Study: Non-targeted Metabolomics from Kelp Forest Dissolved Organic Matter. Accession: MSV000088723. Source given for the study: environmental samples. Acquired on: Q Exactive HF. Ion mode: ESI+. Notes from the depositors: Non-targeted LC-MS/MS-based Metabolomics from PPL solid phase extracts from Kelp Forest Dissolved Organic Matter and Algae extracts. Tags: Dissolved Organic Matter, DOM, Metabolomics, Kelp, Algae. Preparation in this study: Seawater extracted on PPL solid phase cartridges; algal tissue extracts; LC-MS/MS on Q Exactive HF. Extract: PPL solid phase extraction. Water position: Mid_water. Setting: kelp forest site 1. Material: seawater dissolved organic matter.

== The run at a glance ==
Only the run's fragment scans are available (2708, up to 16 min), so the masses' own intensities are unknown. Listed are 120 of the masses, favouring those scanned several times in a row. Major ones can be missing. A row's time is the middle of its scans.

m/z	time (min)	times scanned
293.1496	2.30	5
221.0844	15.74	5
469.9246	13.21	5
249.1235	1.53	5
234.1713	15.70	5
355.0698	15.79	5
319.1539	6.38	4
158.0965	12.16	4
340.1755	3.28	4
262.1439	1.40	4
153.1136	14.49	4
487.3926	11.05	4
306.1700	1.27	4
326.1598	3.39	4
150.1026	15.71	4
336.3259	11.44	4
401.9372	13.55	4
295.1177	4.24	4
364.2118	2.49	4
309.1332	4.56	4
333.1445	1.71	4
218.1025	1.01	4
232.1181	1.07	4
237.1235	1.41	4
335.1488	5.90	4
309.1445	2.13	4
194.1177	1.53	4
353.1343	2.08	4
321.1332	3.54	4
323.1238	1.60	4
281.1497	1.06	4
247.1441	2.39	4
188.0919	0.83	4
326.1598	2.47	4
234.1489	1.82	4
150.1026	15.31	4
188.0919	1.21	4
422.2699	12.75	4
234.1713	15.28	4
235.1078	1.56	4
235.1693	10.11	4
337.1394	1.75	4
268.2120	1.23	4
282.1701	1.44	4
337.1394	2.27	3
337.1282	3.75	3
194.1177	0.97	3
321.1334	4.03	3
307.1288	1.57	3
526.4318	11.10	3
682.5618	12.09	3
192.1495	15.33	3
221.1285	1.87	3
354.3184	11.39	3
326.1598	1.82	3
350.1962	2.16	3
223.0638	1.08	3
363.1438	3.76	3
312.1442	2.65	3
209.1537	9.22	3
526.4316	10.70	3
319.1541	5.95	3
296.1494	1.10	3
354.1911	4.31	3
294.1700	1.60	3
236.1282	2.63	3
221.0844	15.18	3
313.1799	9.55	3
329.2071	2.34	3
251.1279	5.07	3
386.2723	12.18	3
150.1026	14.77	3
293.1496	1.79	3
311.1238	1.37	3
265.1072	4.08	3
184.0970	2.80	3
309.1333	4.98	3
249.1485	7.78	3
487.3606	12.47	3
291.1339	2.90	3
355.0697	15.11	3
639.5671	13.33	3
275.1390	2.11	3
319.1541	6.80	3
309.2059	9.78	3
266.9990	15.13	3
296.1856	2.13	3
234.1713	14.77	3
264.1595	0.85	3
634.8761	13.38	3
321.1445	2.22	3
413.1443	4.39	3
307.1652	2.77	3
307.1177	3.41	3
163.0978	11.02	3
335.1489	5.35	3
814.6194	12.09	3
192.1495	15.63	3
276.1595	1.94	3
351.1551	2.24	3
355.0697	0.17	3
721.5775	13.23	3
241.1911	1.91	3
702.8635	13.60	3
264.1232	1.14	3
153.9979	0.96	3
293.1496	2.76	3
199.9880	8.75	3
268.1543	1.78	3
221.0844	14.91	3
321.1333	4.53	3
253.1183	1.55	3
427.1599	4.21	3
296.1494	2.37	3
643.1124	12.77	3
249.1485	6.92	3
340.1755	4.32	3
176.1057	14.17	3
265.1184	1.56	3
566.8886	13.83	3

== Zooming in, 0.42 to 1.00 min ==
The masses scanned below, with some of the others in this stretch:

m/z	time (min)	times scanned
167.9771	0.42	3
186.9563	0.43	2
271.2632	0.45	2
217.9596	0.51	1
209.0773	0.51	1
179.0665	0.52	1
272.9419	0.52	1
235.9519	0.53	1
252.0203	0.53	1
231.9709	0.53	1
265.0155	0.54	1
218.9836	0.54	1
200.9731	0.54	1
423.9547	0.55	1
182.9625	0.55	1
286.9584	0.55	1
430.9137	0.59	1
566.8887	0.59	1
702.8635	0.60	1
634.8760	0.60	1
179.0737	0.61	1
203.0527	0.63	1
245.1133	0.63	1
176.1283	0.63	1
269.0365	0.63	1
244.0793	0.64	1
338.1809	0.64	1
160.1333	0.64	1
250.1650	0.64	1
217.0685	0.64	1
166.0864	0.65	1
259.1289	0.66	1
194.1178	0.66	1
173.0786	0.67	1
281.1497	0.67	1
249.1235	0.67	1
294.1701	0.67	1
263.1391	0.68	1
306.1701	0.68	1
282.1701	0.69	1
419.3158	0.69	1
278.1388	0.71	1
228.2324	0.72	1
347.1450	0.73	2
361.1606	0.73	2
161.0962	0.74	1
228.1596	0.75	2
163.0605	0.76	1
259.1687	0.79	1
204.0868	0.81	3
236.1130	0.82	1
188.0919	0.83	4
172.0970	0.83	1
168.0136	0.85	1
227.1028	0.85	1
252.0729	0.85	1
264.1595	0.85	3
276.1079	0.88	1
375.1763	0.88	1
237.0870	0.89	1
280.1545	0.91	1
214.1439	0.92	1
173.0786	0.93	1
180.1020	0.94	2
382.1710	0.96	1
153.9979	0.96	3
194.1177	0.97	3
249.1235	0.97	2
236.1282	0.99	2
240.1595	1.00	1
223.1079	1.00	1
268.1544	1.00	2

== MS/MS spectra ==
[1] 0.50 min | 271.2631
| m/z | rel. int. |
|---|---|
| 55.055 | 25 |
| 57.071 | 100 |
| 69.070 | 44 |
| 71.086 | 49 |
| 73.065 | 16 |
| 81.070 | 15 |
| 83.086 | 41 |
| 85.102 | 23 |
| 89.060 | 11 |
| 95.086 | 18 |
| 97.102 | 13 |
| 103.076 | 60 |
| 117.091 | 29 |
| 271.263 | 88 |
C17H35O2+; most likely C17H34O2 as [M+H]+. No structure assigned. Confidence 0.97. Likely class: Fatty Acyls.
Fragment ions: 271.263: C17H35O2+ precursor; 117.091: C6H13O2+; 103.076: C5H11O2+; 97.102: C7H13+; 95.086: C7H11+; 85.102: C6H13+; 83.086: C6H11+; 81.070: C6H9+; 73.065: C4H9O+; 71.086: C5H11+; 69.070: C5H9+; 57.071: C4H9+; 55.055: C4H7+
Possible structures for C17H34O2 [M+H]+ (probability): Methyl hexadecanoate, CCCCCCCCCCCCCCCC(=O)OC, p=0.19; other, p=0.81

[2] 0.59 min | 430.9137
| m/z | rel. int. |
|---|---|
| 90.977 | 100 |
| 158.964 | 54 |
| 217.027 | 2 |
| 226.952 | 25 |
Reads as salt cluster ion. Confidence 0.84.

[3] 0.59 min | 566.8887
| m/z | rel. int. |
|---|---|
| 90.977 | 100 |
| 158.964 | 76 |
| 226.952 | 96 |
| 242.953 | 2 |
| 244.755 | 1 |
Reads as salt cluster ion. Confidence 0.80.

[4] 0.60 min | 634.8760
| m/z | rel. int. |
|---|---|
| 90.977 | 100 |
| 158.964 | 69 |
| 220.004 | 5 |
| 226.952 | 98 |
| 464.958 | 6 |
Reads as salt cluster ion. Confidence 0.80.

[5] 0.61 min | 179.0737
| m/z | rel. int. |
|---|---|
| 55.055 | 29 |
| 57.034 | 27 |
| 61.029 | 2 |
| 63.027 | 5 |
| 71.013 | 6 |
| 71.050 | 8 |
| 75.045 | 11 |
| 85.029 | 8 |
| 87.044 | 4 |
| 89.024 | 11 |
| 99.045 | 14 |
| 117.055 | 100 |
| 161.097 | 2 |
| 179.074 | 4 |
[M+H]+ of C7H14O3S; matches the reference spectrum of C[S+](C)CCC(O)CC(=O)[O-].
Fragment ions: 179.074: C7H15O3S+ precursor; 117.055: C5H9O3+ (loss of C2H6S); 99.045: C5H7O2+; 89.024: C3H5O3+ (loss of C4H10S); 87.044: C4H7O2+ (loss of C3H8OS); 75.045: C3H7O2+; 71.050: C4H7O+; 71.013: C3H3O2+; 63.027: C2H7S+; 61.029: C2H5O2+; 57.034: C3H5O+; 55.055: C4H7+

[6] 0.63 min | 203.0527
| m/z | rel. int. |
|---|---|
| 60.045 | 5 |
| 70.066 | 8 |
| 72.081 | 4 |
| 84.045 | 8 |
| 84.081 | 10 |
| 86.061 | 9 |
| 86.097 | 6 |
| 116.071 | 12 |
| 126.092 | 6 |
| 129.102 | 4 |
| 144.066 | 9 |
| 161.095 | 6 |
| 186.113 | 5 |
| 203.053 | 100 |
By mass alone: 84.045 C4H6NO+, 60.045 C2H6NO+. Often a marker: 84.045 (glutamate or glutamine fragment); isomers are possible.

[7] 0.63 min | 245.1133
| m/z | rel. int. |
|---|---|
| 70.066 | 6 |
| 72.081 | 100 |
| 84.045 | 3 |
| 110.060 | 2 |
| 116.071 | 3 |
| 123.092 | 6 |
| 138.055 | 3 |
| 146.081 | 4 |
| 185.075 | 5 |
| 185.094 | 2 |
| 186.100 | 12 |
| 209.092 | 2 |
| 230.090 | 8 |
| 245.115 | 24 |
[M+H]+ of C10H16N2O5, probably palythine, COC1C(=N)CC(O)(CO)CC1=NCC(=O)O. Confidence 0.80. Likely class: Carboxylic acids and derivatives.
Fragment ions: 245.115: C10H17N2O5+ precursor; 146.081: C6H12NO3+ (loss of C4H5NO2); 123.092: C7H11N2+; 72.081: C4H10N+; 70.066: C4H8N+
Possible structures for C10H16N2O5 [M+H]+ (probability): palythine, COC1C(=N)CC(O)(CO)CC1=NCC(=O)O, p=0.80; other, p=0.20

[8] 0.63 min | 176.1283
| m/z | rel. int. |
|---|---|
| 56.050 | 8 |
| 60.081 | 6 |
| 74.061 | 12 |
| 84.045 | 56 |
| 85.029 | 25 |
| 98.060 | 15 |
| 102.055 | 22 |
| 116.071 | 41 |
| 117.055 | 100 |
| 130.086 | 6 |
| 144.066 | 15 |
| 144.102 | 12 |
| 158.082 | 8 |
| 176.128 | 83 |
Ion formula C8H18NO3+; adduct and structure open. Confidence 1.00.
Fragment ions: 176.128: C8H18NO3+ precursor; 144.102: C7H14NO2+ (loss of CH4O); 130.086: C6H12NO2+ (loss of C2H6O); 117.055: C5H9O3+ (loss of C3H9N); 116.071: C5H10NO2+ (loss of C3H8O); 102.055: C4H8NO2+ (loss of C4H10O); 98.060: C5H8NO+; 85.029: C4H5O2+; 84.045: C4H6NO+; 74.061: C3H8NO+; 60.081: C3H10N+; 56.050: C3H6N+

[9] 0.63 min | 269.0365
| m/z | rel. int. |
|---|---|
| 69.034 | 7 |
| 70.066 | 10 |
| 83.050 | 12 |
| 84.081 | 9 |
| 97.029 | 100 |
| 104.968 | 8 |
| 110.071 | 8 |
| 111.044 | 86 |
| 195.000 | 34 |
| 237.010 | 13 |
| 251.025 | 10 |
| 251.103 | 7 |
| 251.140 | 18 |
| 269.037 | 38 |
Neutral losses: CH4O to 237.010. Candidate ion formulas, none certain: C16H10ClO2+, score 0.65; C15H10O3P+, score 0.17. Assuming C16H10ClO2+: assigned product ions: 251.025 C16H8ClO+, 97.029 C5H5O2+, 69.034 C4H5O+.

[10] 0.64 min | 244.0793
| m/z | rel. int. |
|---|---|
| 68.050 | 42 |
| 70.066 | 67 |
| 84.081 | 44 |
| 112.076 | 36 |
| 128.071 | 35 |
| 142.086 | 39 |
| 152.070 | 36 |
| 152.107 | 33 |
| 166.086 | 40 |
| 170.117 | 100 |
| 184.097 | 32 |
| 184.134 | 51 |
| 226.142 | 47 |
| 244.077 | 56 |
Ion formula probably C8H15NNaO6+. This ion alone may not settle the call. Confidence 0.71.
Fragment ions: 244.077: C8H15NNaO6+ precursor; 152.070: C8H10NO2+; 142.086: C7H12NO2+; 128.071: C6H10NO2+; 112.076: C6H10NO+; 84.081: C5H10N+; 70.066: C4H8N+; 68.050: C4H6N+

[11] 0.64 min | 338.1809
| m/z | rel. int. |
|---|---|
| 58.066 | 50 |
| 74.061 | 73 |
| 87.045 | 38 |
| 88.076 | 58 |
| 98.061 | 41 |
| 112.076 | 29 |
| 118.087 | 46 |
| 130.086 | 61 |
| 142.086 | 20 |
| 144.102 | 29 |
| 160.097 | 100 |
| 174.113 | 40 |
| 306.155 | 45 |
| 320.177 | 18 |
C14H28NO8+; most likely C14H27NO8 as [M+H]+. No structure assigned. Confidence 0.94.
Fragment ions: 306.155: C13H24NO7+ (loss of CH4O); 174.113: C8H16NO3+; 160.097: C7H14NO3+; 144.102: C7H14NO2+; 142.086: C7H12NO2+; 130.086: C6H12NO2+; 118.087: C5H12NO2+; 112.076: C6H10NO+; 98.061: C5H8NO+; 88.076: C4H10NO+; 87.045: C4H7O2+; 74.061: C3H8NO+; 58.066: C3H8N+

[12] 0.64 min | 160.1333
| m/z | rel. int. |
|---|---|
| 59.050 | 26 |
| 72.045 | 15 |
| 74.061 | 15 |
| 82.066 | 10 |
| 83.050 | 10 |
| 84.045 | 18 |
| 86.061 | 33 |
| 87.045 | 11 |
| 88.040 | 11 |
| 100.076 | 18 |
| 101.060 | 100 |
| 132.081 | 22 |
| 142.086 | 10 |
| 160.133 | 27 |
Ion formula C8H18NO2+; adduct and structure open. Confidence 0.99.
Fragment ions: 160.133: C8H18NO2+ precursor; 101.060: C5H9O2+ (loss of C3H9N); 100.076: C5H10NO+ (loss of C3H8O); 88.040: C3H6NO2+ (loss of C5H12); 87.045: C4H7O2+ (loss of C4H11N); 86.061: C4H8NO+ (loss of C4H10O); 84.045: C4H6NO+; 83.050: C5H7O+; 82.066: C5H8N+; 74.061: C3H8NO+ (loss of C5H10O); 72.045: C3H6NO+ (loss of C5H12O); 59.050: C3H7O+

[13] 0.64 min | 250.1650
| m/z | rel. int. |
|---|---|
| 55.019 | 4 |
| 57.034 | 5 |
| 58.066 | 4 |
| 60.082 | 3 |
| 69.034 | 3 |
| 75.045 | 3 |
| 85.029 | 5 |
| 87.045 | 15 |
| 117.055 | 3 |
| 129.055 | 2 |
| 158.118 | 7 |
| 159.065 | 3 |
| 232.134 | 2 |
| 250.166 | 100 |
C11H24NO5+; most likely C11H24NO5 as [M]+. No structure assigned. Confidence 0.70.
Fragment ions: 250.166: C11H24NO5+ precursor; 158.118: C8H16NO2+ (loss of C3H8O3); 129.055: C6H9O3+; 117.055: C5H9O3+; 87.045: C4H7O2+; 85.029: C4H5O2+; 75.045: C3H7O2+; 69.034: C4H5O+; 60.082: C3H10N+; 58.066: C3H8N+; 57.034: C3H5O+; 55.019: C3H3O+

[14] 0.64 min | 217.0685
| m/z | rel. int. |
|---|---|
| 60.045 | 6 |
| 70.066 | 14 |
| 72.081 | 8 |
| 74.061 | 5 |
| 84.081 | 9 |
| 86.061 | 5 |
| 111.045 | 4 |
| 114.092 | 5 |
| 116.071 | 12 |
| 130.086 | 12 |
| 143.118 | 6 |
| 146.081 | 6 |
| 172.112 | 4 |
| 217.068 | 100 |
By mass alone: 86.061 C4H8NO+, 74.061 C3H8NO+, 70.066 C4H8N+, 60.045 C2H6NO+. Often a marker: 70.066 (proline immonium); isomers are possible.

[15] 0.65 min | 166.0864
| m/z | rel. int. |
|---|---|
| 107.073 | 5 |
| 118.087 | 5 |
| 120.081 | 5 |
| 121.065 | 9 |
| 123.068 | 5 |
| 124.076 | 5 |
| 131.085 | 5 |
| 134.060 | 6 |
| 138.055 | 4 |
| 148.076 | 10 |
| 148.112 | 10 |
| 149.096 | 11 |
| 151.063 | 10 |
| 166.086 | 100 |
C9H12NO2+; most likely C9H11NO2 as [M+H]+. No structure assigned. Confidence 0.84.
Fragment ions: 166.086: C9H12NO2+ precursor; 151.063: C8H9NO2+•; 148.076: C9H10NO+ (loss of H2O); 138.055: C7H8NO2+ (loss of C2H4); 134.060: C8H8NO+ (loss of CH4O); 124.076: C7H10NO+ (loss of C2H2O); 123.068: C7H9NO+•; 121.065: C8H9O+ (loss of CH3NO); 120.081: C8H10N+ (loss of CH2O2); 107.073: C7H9N+•
Possible structures for C9H11NO2 [M+H]+ (probability): Methacetin, COc1ccc(NC(C)=O)cc1, p=0.12; other, p=0.88

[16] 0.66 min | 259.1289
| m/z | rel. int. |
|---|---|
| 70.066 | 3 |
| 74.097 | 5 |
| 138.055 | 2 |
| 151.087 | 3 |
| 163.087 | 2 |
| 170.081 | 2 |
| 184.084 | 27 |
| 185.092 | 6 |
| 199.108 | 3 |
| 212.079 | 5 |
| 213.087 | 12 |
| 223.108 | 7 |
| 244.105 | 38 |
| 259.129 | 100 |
C11H19N2O5+; most likely C11H18N2O5 as [M+H]+. No structure assigned. Confidence 0.97.
Fragment ions: 259.129: C11H19N2O5+ precursor; 244.105: C10H16N2O5+•; 223.108: C11H15N2O3+ (loss of 2 H2O); 213.087: C9H13N2O4+ (loss of C2H6O); 199.108: C9H15N2O3+ (loss of C2H4O2); 185.092: C8H13N2O3+ (loss of C3H6O2); 184.084: C8H12N2O3+•; 170.081: C8H12NO3+ (loss of C3H7NO2); 163.087: C9H11N2O+; 151.087: C8H11N2O+; 138.055: C7H8NO2+; 74.097: C4H12N+; 70.066: C4H8N+
Possible structures for C11H18N2O5 [M+H]+ (probability): aplysiapalythine C, CN=C1CC(O)(CO)CC(NCC(=O)O)=C1OC, p=0.29; COC1=C(NC=C(O)CO)CC(O)(CO)CC1=N (in silico), p=0.06; other, p=0.65

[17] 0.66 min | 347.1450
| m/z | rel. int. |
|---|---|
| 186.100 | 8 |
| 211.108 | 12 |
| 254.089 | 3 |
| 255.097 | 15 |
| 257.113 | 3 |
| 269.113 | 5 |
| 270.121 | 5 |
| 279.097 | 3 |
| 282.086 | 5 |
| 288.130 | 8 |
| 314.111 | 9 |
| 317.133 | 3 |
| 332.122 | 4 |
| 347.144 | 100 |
C14H23N2O8+; most likely C14H22N2O8 as [M+H]+. No structure assigned. This scan alone may not settle the call. Confidence 0.75.
Fragment ions: 347.144: C14H23N2O8+ precursor; 332.122: C13H20N2O8+•; 314.111: C13H18N2O7+•; 282.086: C12H14N2O6+•; 279.097: C13H15N2O5+; 270.121: C12H18N2O5+•; 269.113: C12H17N2O5+ (loss of C2H6O3); 257.113: C11H17N2O5+ (loss of C3H6O3); 255.097: C11H15N2O5+ (loss of C3H8O3); 211.108: C10H15N2O3+
Possible structures for C14H22N2O8 [M+H]+ (probability): Porphyra-334, COC1=C(NC(C(=O)O)C(C)O)CC(O)(CO)CC1=NCC(=O)O, p=0.12; Mytilin B, COC1=C(NCC(=O)O)CC(O)(CO)CC1=NC(C(=O)O)C(C)O, p=0.05; other, p=0.83

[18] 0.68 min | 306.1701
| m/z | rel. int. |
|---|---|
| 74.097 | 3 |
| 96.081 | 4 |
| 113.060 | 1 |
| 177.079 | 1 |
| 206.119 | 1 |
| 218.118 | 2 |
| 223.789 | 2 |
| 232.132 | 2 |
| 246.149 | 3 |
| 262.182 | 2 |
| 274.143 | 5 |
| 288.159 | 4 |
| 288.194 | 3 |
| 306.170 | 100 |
Ion formula probably C17H24NO4+.

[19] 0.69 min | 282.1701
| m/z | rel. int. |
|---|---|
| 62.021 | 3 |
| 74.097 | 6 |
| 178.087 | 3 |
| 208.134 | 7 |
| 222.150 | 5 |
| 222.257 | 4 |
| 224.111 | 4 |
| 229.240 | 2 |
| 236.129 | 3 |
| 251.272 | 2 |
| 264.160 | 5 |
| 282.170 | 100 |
C15H24NO4+; most likely C15H23NO4 as [M+H]+. No structure assigned. Confidence 0.81.
Fragment ions: 282.170: C15H24NO4+ precursor; 264.160: C15H22NO3+ (loss of H2O); 236.129: C13H18NO3+ (loss of C2H6O); 222.150: C13H20NO2+ (loss of C2H4O2); 208.134: C12H18NO2+ (loss of C3H6O2); 178.087: C10H12NO2+; 74.097: C4H12N+
Possible structures for C15H23NO4 [M+H]+ (probability): 11-azaartemisinin, CC1CCC2C(C)C(O)=NC3OC4(C)CCC1C32OO4, p=0.16; CC1CCC2CC(=O)N(C)C3OC4(C)CCC1C23OO4, p=0.09; ethyl 4-[bis(2-hydroxypropyl)amino]benzoate, CCOC(=O)c1ccc(N(CC(C)O)CC(C)O)cc1, p=0.08; other, p=0.67

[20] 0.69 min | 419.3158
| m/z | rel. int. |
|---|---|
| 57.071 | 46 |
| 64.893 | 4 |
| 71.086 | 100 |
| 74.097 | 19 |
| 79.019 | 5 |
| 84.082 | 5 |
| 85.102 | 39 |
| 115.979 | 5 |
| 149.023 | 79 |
C26H43O4+; most likely C26H42O4 as [M+H]+. No structure assigned. Confidence 0.97.
Fragment ions: 149.023: C8H5O3+; 85.102: C6H13+; 79.019: C5H3O+; 71.086: C5H11+; 57.071: C4H9+

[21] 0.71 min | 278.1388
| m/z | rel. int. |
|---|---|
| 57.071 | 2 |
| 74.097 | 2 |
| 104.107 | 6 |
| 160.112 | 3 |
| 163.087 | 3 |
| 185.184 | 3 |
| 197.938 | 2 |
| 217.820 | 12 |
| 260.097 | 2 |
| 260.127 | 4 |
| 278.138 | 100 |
Ion formula C15H20NO4+; adduct and structure open. This scan alone may not settle the call.

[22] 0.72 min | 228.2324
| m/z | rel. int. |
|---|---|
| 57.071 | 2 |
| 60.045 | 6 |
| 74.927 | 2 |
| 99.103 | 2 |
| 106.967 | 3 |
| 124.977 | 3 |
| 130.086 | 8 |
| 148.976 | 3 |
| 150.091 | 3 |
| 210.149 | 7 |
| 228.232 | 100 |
Ion formula C14H30NO+; adduct and structure open. This scan alone may not settle the call.

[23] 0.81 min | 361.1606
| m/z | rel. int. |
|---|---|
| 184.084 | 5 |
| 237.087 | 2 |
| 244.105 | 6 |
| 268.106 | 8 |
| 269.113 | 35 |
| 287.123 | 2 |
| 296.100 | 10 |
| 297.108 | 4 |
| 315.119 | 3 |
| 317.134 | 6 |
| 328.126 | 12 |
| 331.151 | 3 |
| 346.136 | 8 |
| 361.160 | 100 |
C15H25N2O8+; most likely C15H24N2O8 as [M+H]+. No structure assigned. Confidence 0.96. Likely class: Carboxylic acids and derivatives.
Fragment ions: 361.160: C15H25N2O8+ precursor; 331.151: C14H23N2O7+ (loss of CH2O); 328.126: C14H20N2O7+•; 317.134: C13H21N2O7+ (loss of C2H4O); 315.119: C13H19N2O7+ (loss of C2H6O); 297.108: C13H17N2O6+; 296.100: C13H16N2O6+•; 269.113: C12H17N2O5+ (loss of C3H8O3); 268.106: C12H16N2O5+•; 244.105: C10H16N2O5+•; 184.084: C8H12N2O3+•

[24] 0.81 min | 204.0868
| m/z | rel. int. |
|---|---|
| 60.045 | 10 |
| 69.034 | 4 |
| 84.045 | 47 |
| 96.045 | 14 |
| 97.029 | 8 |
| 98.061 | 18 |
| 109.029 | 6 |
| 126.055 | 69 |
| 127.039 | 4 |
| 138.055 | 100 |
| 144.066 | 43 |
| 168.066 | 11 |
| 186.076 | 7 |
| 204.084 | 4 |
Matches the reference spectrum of N-acetylglucosamine. Formula C8H15NO6, ion [M+H-H2O]+, structure CC(=O)NC1C(O)OC(CO)C(O)C1O. The isomer N-Acetyl-D-Mannosamine (CC(=O)NC(C=O)C(O)C(O)C(O)CO) fits about as well.
Fragment ions: 186.076: C8H12NO4+ (loss of H2O); 168.066: C8H10NO3+ (loss of 2 H2O); 144.066: C6H10NO3+ (loss of C2H4O2); 138.055: C7H8NO2+; 127.039: C6H7O3+ (loss of C2H7NO2); 126.055: C6H8NO2+ (loss of C2H6O3); 109.029: C6H5O2+; 98.061: C5H8NO+; 97.029: C5H5O2+; 96.045: C5H6NO+; 84.045: C4H6NO+; 69.034: C4H5O+; 60.045: C2H6NO+

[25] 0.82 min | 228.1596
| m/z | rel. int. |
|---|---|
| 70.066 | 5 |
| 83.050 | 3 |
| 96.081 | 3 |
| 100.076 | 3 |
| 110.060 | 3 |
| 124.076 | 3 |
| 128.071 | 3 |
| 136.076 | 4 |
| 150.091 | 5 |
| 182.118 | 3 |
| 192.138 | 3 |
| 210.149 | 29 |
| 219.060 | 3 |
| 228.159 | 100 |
Ion formula C12H22NO3+; adduct and structure open. Confidence 0.99.
Fragment ions: 228.159: C12H22NO3+ precursor; 210.149: C12H20NO2+ (loss of H2O); 192.138: C12H18NO+ (loss of 2 H2O); 182.118: C10H16NO2+ (loss of C2H6O); 150.091: C9H12NO+; 128.071: C6H10NO2+; 124.076: C7H10NO+; 110.060: C6H8NO+; 100.076: C5H10NO+; 96.081: C6H10N+; 83.050: C5H7O+; 70.066: C4H8N+

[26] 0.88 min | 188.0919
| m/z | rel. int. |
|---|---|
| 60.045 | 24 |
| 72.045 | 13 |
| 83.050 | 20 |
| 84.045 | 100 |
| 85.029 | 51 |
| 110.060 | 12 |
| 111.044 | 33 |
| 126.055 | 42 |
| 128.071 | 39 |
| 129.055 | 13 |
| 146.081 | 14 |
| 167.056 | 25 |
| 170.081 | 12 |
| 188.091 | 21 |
Ion formula C8H14NO4+; adduct and structure open. Confidence 1.00.
Fragment ions: 188.091: C8H14NO4+ precursor; 170.081: C8H12NO3+ (loss of H2O); 146.081: C6H12NO3+ (loss of C2H2O); 129.055: C6H9O3+ (loss of C2H5NO); 128.071: C6H10NO2+ (loss of C2H4O2); 126.055: C6H8NO2+ (loss of C2H6O2); 111.044: C6H7O2+ (loss of C2H7NO2); 110.060: C6H8NO+ (loss of C2H6O3); 85.029: C4H5O2+; 84.045: C4H6NO+; 83.050: C5H7O+; 72.045: C3H6NO+; 60.045: C2H6NO+

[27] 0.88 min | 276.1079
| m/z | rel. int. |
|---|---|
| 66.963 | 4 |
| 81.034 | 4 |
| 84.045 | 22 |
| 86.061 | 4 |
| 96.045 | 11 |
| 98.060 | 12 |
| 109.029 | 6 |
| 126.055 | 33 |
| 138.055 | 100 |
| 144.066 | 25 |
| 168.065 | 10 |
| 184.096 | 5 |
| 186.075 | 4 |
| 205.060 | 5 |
Ion formula C11H18NO7+; adduct and structure open. Confidence 1.00.
Fragment ions: 184.096: C9H14NO3+ (loss of C2H4O4); 168.065: C8H10NO3+; 144.066: C6H10NO3+; 138.055: C7H8NO2+; 126.055: C6H8NO2+; 109.029: C6H5O2+; 98.060: C5H8NO+; 96.045: C5H6NO+; 86.061: C4H8NO+; 84.045: C4H6NO+; 81.034: C5H5O+

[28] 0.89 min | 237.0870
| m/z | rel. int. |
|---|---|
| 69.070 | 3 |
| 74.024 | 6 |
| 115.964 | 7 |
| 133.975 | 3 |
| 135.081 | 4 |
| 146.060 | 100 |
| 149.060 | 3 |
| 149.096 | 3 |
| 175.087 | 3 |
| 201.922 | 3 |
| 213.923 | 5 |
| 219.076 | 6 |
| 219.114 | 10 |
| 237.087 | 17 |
Ion formula C11H13N2O4+; adduct and structure open. Confidence 0.99.
Fragment ions: 237.087: C11H13N2O4+ precursor; 219.076: C11H11N2O3+ (loss of H2O); 146.060: C9H8NO+ (loss of C2H5NO3); 135.081: C9H11O+; 74.024: C2H4NO2+
Possible structures for C11H12N2O4 [M+H]+ (probability): 3-(3-hydroxy-2-oxo-2,3-dihydro-1H-indol-3-yl)-alanine, NC(CC1(O)C(=O)Nc2ccccc21)C(=O)O, p=0.34; O=C(O)C(Cc1c[nH]c2ccc(O)cc12)NO, p=0.06; Formylkynurenine, NC(CC(=O)c1ccccc1NC=O)C(=O)O, p=0.04; other, p=0.56

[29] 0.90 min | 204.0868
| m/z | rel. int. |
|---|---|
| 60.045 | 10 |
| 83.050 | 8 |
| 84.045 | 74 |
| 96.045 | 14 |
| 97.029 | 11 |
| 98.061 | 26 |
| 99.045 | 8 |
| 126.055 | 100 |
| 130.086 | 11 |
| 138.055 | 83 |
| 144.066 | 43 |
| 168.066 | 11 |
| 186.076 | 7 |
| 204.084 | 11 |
Ion formula C8H14NO5+; adduct and structure open. Confidence 1.00. Likely class: Organooxygen compounds.
Fragment ions: 186.076: C8H12NO4+ (loss of H2O); 168.066: C8H10NO3+ (loss of 2 H2O); 144.066: C6H10NO3+ (loss of C2H4O2); 138.055: C7H8NO2+; 130.086: C6H12NO2+ (loss of C2H2O3); 126.055: C6H8NO2+ (loss of C2H6O3); 99.045: C5H7O2+; 98.061: C5H8NO+; 97.029: C5H5O2+; 96.045: C5H6NO+; 84.045: C4H6NO+; 83.050: C5H7O+; 60.045: C2H6NO+

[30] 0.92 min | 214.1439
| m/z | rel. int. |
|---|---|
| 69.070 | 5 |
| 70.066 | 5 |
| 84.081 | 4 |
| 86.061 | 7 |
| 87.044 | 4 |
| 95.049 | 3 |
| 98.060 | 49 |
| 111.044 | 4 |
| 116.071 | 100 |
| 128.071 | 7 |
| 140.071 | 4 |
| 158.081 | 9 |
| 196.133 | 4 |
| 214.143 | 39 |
Ion formula C11H20NO3+; adduct and structure open. Confidence 0.96.
Fragment ions: 214.143: C11H20NO3+ precursor; 196.133: C11H18NO2+ (loss of H2O); 158.081: C7H12NO3+ (loss of C4H8); 128.071: C6H10NO2+ (loss of C5H10O); 116.071: C5H10NO2+ (loss of C6H10O); 98.060: C5H8NO+; 87.044: C4H7O2+; 86.061: C4H8NO+; 70.066: C4H8N+; 69.070: C5H9+

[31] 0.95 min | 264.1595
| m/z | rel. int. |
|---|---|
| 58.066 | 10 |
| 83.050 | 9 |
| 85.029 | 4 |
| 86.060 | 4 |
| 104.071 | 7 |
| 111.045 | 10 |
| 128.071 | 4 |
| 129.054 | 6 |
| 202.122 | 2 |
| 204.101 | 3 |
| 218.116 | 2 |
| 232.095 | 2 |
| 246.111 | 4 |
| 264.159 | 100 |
Ion formula C15H22NO3+; adduct and structure open. Confidence 0.92.
Fragment ions: 264.159: C15H22NO3+ precursor; 129.054: C6H9O3+; 128.071: C6H10NO2+; 111.045: C6H7O2+; 104.071: C4H10NO2+; 86.060: C4H8NO+; 85.029: C4H5O2+; 83.050: C5H7O+; 58.066: C3H8N+

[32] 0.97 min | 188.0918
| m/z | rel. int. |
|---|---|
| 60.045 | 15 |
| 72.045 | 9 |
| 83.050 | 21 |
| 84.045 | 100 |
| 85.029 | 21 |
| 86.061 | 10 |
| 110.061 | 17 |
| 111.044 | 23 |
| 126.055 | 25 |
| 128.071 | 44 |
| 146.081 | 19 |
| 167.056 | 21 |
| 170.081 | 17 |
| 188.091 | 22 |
Ion formula C8H14NO4+; adduct and structure open. Confidence 1.00. Likely class: Organooxygen compounds.
Fragment ions: 188.091: C8H14NO4+ precursor; 170.081: C8H12NO3+ (loss of H2O); 146.081: C6H12NO3+ (loss of C2H2O); 128.071: C6H10NO2+ (loss of C2H4O2); 126.055: C6H8NO2+ (loss of C2H6O2); 111.044: C6H7O2+ (loss of C2H7NO2); 110.061: C6H8NO+ (loss of C2H6O3); 86.061: C4H8NO+; 85.029: C4H5O2+; 84.045: C4H6NO+; 83.050: C5H7O+; 72.045: C3H6NO+; 60.045: C2H6NO+

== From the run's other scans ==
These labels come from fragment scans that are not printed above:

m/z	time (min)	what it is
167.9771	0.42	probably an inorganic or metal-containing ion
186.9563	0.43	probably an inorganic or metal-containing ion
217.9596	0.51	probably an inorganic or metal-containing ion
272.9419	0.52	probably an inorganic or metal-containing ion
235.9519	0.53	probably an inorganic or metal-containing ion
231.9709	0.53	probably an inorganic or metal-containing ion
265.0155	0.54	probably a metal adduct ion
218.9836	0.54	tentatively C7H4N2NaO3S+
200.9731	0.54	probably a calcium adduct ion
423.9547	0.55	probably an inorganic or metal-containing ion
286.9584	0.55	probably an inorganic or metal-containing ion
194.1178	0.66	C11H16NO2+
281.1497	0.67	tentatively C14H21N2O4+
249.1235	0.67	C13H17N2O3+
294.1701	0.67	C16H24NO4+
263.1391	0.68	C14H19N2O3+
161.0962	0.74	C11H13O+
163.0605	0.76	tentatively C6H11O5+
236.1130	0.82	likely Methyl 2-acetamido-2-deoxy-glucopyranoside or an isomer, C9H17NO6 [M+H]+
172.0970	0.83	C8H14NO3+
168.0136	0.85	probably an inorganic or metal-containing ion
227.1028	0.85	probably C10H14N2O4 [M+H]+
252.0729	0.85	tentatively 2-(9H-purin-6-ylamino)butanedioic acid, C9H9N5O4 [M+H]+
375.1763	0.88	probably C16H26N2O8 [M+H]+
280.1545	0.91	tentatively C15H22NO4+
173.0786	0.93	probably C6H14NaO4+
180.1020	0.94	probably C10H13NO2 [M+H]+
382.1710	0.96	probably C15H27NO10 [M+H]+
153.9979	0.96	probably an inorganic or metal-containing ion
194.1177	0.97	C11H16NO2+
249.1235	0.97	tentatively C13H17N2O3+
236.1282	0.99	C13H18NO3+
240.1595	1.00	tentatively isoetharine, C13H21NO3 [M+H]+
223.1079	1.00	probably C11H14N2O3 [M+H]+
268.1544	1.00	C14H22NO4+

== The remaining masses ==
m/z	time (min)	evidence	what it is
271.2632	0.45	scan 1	probably C17H34O2 [M+H]+
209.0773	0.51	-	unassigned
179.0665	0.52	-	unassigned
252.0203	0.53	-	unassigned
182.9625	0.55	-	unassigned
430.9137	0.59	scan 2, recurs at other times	probably a salt cluster ion (perhaps background, or a peak's tail)
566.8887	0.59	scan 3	probably a salt cluster ion
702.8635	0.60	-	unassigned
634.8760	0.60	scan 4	probably a salt cluster ion
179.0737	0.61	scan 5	putatively C[S+](C)CCC(O)CC(=O)[O-], C7H14O3S [M+H]+
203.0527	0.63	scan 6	unassigned
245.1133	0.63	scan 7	likely palythine, C10H16N2O5 [M+H]+
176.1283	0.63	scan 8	C8H18NO3+
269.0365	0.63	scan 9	unassigned
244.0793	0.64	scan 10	tentatively C8H15NNaO6+
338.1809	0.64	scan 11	probably C14H27NO8 [M+H]+
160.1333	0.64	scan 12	C8H18NO2+
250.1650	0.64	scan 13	probably C11H24NO5 [M]+
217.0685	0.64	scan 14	unassigned
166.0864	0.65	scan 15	probably C9H11NO2 [M+H]+
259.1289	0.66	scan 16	probably C11H18N2O5 [M+H]+
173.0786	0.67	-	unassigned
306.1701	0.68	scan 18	tentatively C17H24NO4+
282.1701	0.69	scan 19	probably C15H23NO4 [M+H]+
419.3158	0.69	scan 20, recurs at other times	probably C26H42O4 [M+H]+ (perhaps background, or a peak's tail)
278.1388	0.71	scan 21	probably C15H20NO4+
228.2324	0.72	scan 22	probably C14H30NO+
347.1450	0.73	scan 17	probably C14H22N2O8 [M+H]+
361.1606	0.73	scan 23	probably C15H24N2O8 [M+H]+
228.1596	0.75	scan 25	C12H22NO3+
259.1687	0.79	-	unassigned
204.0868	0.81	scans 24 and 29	putatively N-acetylglucosamine or an isomer, C8H15NO6 [M+H-H2O]+
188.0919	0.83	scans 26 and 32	C8H14NO4+
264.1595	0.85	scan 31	C15H22NO3+
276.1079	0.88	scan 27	C11H18NO7+
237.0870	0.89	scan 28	C11H13N2O4+
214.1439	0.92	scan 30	C11H20NO3+